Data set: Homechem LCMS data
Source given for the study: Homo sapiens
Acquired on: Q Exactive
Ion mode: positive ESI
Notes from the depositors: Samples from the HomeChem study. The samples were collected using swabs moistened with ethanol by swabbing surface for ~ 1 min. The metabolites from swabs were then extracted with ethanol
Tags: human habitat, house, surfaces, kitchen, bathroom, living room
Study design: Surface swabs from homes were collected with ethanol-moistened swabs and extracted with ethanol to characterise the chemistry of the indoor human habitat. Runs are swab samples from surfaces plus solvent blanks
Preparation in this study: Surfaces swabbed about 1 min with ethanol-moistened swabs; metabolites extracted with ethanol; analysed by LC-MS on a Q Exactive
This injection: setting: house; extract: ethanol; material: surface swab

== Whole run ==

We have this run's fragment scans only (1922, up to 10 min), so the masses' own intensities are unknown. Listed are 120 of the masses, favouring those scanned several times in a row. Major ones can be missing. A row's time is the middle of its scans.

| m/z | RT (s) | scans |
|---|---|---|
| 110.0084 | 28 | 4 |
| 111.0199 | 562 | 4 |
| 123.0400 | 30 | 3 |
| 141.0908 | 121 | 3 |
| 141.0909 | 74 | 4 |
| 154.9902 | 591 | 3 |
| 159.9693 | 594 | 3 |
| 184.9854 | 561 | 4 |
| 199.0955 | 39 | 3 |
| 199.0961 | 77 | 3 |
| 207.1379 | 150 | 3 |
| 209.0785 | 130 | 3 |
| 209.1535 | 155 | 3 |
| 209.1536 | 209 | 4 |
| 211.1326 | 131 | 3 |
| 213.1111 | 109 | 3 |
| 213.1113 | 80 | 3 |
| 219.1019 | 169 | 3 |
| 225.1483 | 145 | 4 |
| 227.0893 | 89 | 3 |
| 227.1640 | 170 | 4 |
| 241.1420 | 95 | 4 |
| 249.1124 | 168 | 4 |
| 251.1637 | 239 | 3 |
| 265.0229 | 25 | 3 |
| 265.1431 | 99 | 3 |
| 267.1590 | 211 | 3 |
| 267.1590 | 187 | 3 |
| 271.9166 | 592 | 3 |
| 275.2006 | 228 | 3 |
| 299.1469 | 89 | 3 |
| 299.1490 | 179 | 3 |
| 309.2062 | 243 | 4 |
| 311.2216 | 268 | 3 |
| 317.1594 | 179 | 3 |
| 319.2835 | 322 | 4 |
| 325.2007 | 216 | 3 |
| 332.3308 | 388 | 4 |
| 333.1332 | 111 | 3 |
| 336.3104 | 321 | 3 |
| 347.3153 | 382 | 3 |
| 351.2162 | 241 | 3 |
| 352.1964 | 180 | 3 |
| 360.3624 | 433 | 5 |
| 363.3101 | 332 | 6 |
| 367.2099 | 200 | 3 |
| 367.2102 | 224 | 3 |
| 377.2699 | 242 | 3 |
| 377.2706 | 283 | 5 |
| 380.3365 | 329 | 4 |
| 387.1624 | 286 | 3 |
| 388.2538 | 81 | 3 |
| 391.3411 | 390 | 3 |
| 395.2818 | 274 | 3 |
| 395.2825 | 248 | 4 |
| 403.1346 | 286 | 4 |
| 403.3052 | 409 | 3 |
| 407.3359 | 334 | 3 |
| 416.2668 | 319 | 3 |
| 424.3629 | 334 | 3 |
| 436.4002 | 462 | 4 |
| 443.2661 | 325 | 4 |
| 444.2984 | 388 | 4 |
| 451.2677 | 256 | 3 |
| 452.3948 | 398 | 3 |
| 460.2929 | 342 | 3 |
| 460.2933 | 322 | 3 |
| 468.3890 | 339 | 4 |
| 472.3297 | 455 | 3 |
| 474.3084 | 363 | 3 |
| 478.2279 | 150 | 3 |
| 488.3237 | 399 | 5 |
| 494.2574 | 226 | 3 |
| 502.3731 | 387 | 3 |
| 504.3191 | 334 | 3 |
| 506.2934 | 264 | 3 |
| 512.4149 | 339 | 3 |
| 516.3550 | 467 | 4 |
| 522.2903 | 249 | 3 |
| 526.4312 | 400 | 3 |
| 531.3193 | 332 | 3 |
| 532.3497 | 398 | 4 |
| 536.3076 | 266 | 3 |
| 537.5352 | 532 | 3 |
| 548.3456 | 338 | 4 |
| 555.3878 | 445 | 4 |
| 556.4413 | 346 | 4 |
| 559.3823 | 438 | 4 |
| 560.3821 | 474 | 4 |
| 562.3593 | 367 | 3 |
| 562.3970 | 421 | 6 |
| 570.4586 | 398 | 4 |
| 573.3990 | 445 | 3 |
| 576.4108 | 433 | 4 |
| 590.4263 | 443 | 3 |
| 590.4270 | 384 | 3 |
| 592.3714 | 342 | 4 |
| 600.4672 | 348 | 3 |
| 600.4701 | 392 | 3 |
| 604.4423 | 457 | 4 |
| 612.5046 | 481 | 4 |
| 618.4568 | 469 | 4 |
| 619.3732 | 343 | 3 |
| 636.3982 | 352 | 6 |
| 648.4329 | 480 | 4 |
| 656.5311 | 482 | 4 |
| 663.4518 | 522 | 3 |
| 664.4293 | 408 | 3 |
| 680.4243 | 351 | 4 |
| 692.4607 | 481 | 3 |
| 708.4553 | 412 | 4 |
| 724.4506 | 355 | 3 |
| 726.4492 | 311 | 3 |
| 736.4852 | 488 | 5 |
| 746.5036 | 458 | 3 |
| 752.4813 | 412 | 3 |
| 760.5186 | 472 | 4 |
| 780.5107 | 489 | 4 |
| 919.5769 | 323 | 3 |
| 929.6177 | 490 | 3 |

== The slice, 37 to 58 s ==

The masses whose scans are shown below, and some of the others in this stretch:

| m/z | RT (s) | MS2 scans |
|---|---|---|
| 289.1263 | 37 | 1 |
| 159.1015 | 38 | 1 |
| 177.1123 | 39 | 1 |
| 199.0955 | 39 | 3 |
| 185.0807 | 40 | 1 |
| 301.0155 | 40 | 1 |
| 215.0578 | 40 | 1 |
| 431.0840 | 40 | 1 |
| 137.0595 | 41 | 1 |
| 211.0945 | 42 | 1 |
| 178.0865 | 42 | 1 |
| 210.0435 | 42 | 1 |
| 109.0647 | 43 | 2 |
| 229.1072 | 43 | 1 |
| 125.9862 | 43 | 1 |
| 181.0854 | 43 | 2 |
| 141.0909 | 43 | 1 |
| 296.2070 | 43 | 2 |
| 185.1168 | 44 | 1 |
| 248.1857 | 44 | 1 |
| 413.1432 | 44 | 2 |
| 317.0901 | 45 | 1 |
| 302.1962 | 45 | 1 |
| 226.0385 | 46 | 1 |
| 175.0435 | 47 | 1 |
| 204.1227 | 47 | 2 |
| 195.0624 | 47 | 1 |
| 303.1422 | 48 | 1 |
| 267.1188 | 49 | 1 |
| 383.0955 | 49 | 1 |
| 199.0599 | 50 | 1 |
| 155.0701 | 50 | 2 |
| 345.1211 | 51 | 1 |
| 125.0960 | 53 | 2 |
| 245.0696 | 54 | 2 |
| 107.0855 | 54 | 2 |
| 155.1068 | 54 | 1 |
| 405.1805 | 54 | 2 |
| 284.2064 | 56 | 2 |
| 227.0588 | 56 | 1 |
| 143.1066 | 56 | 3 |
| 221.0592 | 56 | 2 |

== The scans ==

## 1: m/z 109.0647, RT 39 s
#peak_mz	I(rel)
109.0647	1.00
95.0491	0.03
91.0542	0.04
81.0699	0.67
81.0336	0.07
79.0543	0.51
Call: Ion formula C7H9O+; adduct and structure open.
Peaks: 109.0647 C7H9O+ (precursor); 91.0542 C7H7+ (H2O lost); 81.0699 C6H9+ (CO lost); 81.0336 C5H5O+ (C2H4 lost); 79.0543 C6H7+ (CH2O lost)

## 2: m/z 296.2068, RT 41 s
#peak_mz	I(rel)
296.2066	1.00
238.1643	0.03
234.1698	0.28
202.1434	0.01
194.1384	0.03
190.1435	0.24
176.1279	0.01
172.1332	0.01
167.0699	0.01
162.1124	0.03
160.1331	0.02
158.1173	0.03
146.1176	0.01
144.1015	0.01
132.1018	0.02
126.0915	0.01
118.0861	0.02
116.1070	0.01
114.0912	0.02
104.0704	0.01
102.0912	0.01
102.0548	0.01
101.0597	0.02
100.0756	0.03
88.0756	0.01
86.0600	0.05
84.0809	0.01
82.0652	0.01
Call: Tentative composition C13H30NO6+.
Peaks: 296.2066 C13H30NO6+ (precursor); 238.1643 C10H24NO5+ (C3H6O lost); 234.1698 C11H24NO4+ (C2H6O2 lost); 194.1384 C8H20NO4+; 190.1435 C9H20NO3+; 162.1124 C7H16NO3+; 160.1331 C8H18NO2+; 158.1173 C8H16NO2+; 144.1015 C7H14NO2+; 132.1018 C6H14NO2+; 118.0861 C5H12NO2+; 114.0912 C6H12NO+; 101.0597 C5H9O2+; 100.0756 C5H10NO+; 86.0600 C4H8NO+
Structure candidates for C13H29NO6 [M+H]+, most likely first: 2-[3-[bis[2-(2-hydroxyethoxy)ethyl]amino]propoxy]ethanol, OCCOCCCN(CCOCCO)CCOCCO 0.15; other 0.85

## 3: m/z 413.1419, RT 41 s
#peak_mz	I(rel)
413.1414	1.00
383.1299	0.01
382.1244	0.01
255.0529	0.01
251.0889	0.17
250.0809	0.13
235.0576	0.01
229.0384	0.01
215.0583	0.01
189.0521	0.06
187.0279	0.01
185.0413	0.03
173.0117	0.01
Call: Tentatively COc1cc(CC(O)CO)cc(OC)c1OC1OC(CO)C(O)C(O)C1O or a related isomer (C17H26O10, [M+Na]+).
Peaks: 413.1414 C17H26NaO10+ (precursor); 383.1299 C16H24NaO9+ (CH2O lost); 251.0889 C11H16NaO5+; 250.0809 C11H15NaO5+•; 189.0521 C9H10NaO3+; 185.0413 C6H10NaO5+

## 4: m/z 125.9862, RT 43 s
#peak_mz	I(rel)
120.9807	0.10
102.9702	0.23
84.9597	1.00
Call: Probably not a sample metabolite as such: calcium adduct ion, CaC3H4NO2+.

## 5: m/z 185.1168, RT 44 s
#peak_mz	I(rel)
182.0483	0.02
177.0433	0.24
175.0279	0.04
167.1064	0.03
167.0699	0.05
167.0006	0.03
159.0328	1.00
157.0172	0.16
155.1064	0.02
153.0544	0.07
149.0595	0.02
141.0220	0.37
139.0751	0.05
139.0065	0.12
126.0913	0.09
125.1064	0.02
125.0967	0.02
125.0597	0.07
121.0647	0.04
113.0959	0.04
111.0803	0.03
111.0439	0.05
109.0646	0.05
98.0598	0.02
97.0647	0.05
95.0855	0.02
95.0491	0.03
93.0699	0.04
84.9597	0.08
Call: Ion formula C10H17O3+; adduct and structure open. This scan alone may not settle the call. Some main peaks are unassigned, so the spectrum may be mixed.

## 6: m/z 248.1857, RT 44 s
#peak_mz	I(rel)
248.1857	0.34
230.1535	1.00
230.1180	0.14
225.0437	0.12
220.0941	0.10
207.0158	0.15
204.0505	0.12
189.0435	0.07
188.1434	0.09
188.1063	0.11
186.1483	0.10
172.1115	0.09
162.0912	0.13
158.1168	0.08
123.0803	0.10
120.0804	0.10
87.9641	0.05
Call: Tentative composition C12H26NO4+. This scan alone may not settle the call.

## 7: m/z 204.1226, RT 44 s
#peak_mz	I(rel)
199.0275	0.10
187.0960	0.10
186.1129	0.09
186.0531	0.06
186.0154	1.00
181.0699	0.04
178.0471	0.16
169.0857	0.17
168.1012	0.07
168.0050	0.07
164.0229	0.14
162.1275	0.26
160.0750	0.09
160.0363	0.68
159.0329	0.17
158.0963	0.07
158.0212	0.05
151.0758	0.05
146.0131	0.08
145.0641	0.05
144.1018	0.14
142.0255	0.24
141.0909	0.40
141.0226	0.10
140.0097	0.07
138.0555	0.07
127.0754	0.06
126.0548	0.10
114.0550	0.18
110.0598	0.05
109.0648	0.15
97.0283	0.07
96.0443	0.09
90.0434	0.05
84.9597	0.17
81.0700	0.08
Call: Tentative composition C9H18NO4+.

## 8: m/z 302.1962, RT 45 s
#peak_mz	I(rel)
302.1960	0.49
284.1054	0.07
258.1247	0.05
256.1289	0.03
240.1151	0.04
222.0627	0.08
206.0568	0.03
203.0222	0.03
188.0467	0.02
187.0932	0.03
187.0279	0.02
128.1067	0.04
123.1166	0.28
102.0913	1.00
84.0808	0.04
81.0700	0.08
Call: Tentatively CC1(C)CC(OC(=O)CCC(=O)O)CC(C)(C)N1CCO (C15H27NO5, [M+H]+).
Peaks: 302.1960 C15H28NO5+ (precursor); 128.1067 C7H14NO+; 123.1166 C9H15+; 102.0913 C5H12NO+; 84.0808 C5H10N+; 81.0700 C6H9+
Structure candidates for C15H27NO5 [M+H]+, most likely first: CC1(C)CC(OC(=O)CCC(=O)O)CC(C)(C)N1CCO 0.53; CC1(C)CC(O)CC(C)(C)N1CCOC(=O)CCC(=O)O 0.07; CCON1C(C)(C)CC(OC(=O)CCC(=O)O)CC1(C)C 0.03; other 0.37

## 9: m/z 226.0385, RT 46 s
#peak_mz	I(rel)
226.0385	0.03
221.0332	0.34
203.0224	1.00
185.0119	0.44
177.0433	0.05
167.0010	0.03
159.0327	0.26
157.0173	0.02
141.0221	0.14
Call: Probably not a sample metabolite as such: calcium adduct ion, CaC8H12NO4+.

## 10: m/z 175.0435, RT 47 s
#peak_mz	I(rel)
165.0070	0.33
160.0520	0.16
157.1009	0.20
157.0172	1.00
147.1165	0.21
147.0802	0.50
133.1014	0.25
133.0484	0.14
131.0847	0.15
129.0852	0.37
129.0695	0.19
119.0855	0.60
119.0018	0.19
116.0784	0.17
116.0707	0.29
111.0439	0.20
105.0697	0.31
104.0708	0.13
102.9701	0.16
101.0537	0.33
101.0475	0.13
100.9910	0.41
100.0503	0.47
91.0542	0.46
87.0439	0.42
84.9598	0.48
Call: Small ions: 129.0695 C10H9+, 111.0439 C6H7O2+, 104.0708 C4H10NO2+, 87.0439 C4H7O2+.

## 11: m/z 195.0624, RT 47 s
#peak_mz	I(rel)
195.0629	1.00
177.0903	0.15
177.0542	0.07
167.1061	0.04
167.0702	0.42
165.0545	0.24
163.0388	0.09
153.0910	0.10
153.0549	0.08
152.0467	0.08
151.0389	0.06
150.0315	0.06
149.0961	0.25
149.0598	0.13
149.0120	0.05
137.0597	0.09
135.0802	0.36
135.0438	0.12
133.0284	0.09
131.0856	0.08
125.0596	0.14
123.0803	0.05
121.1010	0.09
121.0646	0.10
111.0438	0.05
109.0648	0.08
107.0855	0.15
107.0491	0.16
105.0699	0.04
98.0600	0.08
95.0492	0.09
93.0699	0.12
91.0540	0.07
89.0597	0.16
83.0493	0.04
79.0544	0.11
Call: Tentative composition C8H12NaO4+.

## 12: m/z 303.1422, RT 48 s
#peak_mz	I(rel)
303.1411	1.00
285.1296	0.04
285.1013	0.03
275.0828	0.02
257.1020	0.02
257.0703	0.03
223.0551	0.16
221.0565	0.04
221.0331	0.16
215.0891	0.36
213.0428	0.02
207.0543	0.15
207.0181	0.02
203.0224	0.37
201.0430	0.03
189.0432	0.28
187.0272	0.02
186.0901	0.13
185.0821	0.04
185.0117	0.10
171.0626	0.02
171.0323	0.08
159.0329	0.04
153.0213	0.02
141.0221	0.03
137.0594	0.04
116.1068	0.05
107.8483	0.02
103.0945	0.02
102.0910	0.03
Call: Small ions: 116.1068 C6H14NO+, 102.0910 C5H12NO+.

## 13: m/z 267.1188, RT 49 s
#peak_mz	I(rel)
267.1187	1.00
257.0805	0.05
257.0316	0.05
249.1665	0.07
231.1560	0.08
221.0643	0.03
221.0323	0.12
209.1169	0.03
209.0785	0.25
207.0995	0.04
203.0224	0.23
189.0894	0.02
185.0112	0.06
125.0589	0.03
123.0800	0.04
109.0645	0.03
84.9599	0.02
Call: Tentative composition C12H20NaO5+. This scan alone may not settle the call.

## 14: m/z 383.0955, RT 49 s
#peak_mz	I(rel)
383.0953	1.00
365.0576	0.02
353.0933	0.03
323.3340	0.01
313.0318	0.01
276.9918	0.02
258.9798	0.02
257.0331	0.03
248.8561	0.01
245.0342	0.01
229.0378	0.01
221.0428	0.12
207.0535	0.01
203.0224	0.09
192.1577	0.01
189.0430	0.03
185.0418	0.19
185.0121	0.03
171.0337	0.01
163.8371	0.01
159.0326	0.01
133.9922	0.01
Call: Ion formula C15H20NaO10+; adduct and structure open. This scan alone may not settle the call.
Peaks: 383.0953 C15H20NaO10+ (precursor); 221.0428 C9H10NaO5+; 185.0418 C6H10NaO5+
Structure candidates for C15H20O10 [M+Na]+, most likely first: COc1cc(C(=O)OC2OC(CO)C(O)C(O)C2O)cc(O)c1OC 0.11; Glucosyringic acid, COc1cc(C(=O)O)cc(OC)c1OC1OC(CO)C(O)C(O)C1O 0.07; Benzoic acid + 1O, 2MeO, O-Hex, COc1cc(C(=O)OC2OC(CO)C(O)C(O)C2O)cc(OC)c1O 0.07; other 0.75

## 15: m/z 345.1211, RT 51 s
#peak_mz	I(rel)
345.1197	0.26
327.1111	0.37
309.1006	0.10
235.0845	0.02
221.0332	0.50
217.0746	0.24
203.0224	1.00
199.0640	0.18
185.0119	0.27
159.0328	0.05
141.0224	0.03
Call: Neutral losses: H2O to 327.1111, C6H10O4 to 199.0640. Candidate ion formulas, none certain: C12H27O7P2+, score 0.65; C15H22ClN2O5+, score 0.08. Top candidate: [M+H]+ of C12H26O7P2. If C12H27O7P2+: assigned ions: 327.1111 C12H25O6P2+, 309.1006 C12H23O5P2+, 221.0332 C4H15O6P2+, 217.0746 C6H19O4P2+, 203.0224 C4H13O5P2+, 199.0640 C6H17O3P2+, 185.0119 C4H11O4P2+, 159.0328 C3H13O3P2+.

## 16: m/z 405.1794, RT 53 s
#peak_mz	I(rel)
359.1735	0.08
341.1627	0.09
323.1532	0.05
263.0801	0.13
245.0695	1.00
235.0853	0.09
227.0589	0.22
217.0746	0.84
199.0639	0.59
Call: Candidate ion formulas, none certain: C16H29N4O6S+, score 0.22.

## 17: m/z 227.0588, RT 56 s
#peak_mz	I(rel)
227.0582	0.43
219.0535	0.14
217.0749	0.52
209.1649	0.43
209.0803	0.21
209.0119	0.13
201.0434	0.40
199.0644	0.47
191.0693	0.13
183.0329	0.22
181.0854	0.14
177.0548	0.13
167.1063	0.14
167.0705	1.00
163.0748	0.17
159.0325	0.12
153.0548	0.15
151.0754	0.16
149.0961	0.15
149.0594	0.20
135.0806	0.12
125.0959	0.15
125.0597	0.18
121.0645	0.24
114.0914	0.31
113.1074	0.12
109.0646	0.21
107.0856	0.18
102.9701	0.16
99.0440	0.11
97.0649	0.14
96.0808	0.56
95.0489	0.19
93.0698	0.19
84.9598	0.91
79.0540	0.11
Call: Neutral losses: CO to 199.0644. Small ions: 135.0806 C9H11O+, 125.0597 C7H9O2+, 121.0645 C8H9O+, 109.0646 C7H9O+, 107.0856 C8H11+, 99.0440 C5H7O2+, 97.0649 C6H9O+, 96.0808 C6H10N+, 95.0489 C6H7O+, 93.0698 C7H9+, 79.0540 C6H7+.

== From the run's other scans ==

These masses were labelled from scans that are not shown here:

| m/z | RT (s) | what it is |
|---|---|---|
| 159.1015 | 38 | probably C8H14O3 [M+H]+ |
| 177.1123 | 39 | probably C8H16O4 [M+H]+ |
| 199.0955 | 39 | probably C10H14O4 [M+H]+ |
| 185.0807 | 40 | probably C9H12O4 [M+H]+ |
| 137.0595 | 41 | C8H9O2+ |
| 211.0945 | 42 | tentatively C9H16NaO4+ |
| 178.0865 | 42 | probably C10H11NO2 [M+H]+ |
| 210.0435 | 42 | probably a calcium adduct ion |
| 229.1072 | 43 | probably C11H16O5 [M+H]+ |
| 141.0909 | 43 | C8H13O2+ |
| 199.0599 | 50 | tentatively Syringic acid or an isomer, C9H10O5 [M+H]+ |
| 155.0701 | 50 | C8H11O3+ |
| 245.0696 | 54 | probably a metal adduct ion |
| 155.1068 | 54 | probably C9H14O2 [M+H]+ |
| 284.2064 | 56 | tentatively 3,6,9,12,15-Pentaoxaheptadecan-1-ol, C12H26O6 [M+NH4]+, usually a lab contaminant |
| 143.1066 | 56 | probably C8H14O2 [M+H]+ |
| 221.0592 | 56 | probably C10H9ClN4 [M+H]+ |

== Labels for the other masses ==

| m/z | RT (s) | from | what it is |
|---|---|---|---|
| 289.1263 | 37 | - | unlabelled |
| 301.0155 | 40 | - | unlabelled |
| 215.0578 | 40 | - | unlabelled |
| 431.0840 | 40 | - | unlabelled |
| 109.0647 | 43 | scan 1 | C7H9O+ |
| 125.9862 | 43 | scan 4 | probably a calcium adduct ion |
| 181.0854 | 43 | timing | probably [M+H-H2O]+ of the molecule that gives 199.0955 (C10H14O4) |
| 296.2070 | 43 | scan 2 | tentatively C13H30NO6+ |
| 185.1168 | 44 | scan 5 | probably C10H17O3+ (the spectrum may be mixed) |
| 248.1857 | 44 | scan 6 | tentatively C12H26NO4+ |
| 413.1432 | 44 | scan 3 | tentatively COc1cc(CC(O)CO)cc(OC)c1OC1OC(CO)C(O)C(O)C1O or an isomer, C17H26O10 [M+Na]+ |
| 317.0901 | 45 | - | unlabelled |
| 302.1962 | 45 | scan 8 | tentatively CC1(C)CC(OC(=O)CCC(=O)O)CC(C)(C)N1CCO, C15H27NO5 [M+H]+, usually a lab contaminant |
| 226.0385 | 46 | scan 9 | probably a calcium adduct ion |
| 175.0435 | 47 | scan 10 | unlabelled |
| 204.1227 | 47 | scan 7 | tentatively C9H18NO4+ |
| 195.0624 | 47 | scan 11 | tentatively C8H12NaO4+ |
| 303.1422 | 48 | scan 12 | unlabelled |
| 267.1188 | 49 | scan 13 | tentatively C12H20NaO5+ |
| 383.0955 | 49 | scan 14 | probably C15H20NaO10+ |
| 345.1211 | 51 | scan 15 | unlabelled |
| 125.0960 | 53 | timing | probably [M+H-H2O]+ of the molecule that gives 143.1066 (C8H14O2) |
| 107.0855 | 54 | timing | probably [M+H-2H2O]+ of the molecule that gives 143.1066 (C8H14O2) |
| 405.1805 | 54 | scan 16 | unlabelled |
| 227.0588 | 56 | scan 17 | unlabelled |

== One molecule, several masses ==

- At 39 s, 2 masses probably come from one molecule, C10H14O4: 199.0955 [M+H]+ and 181.0854 [M+H-H2O]+.
- At 56 s, 3 masses probably come from one molecule, C8H14O2: 143.1066 [M+H]+, 125.0960 [M+H-H2O]+ and 107.0855 [M+H-2H2O]+.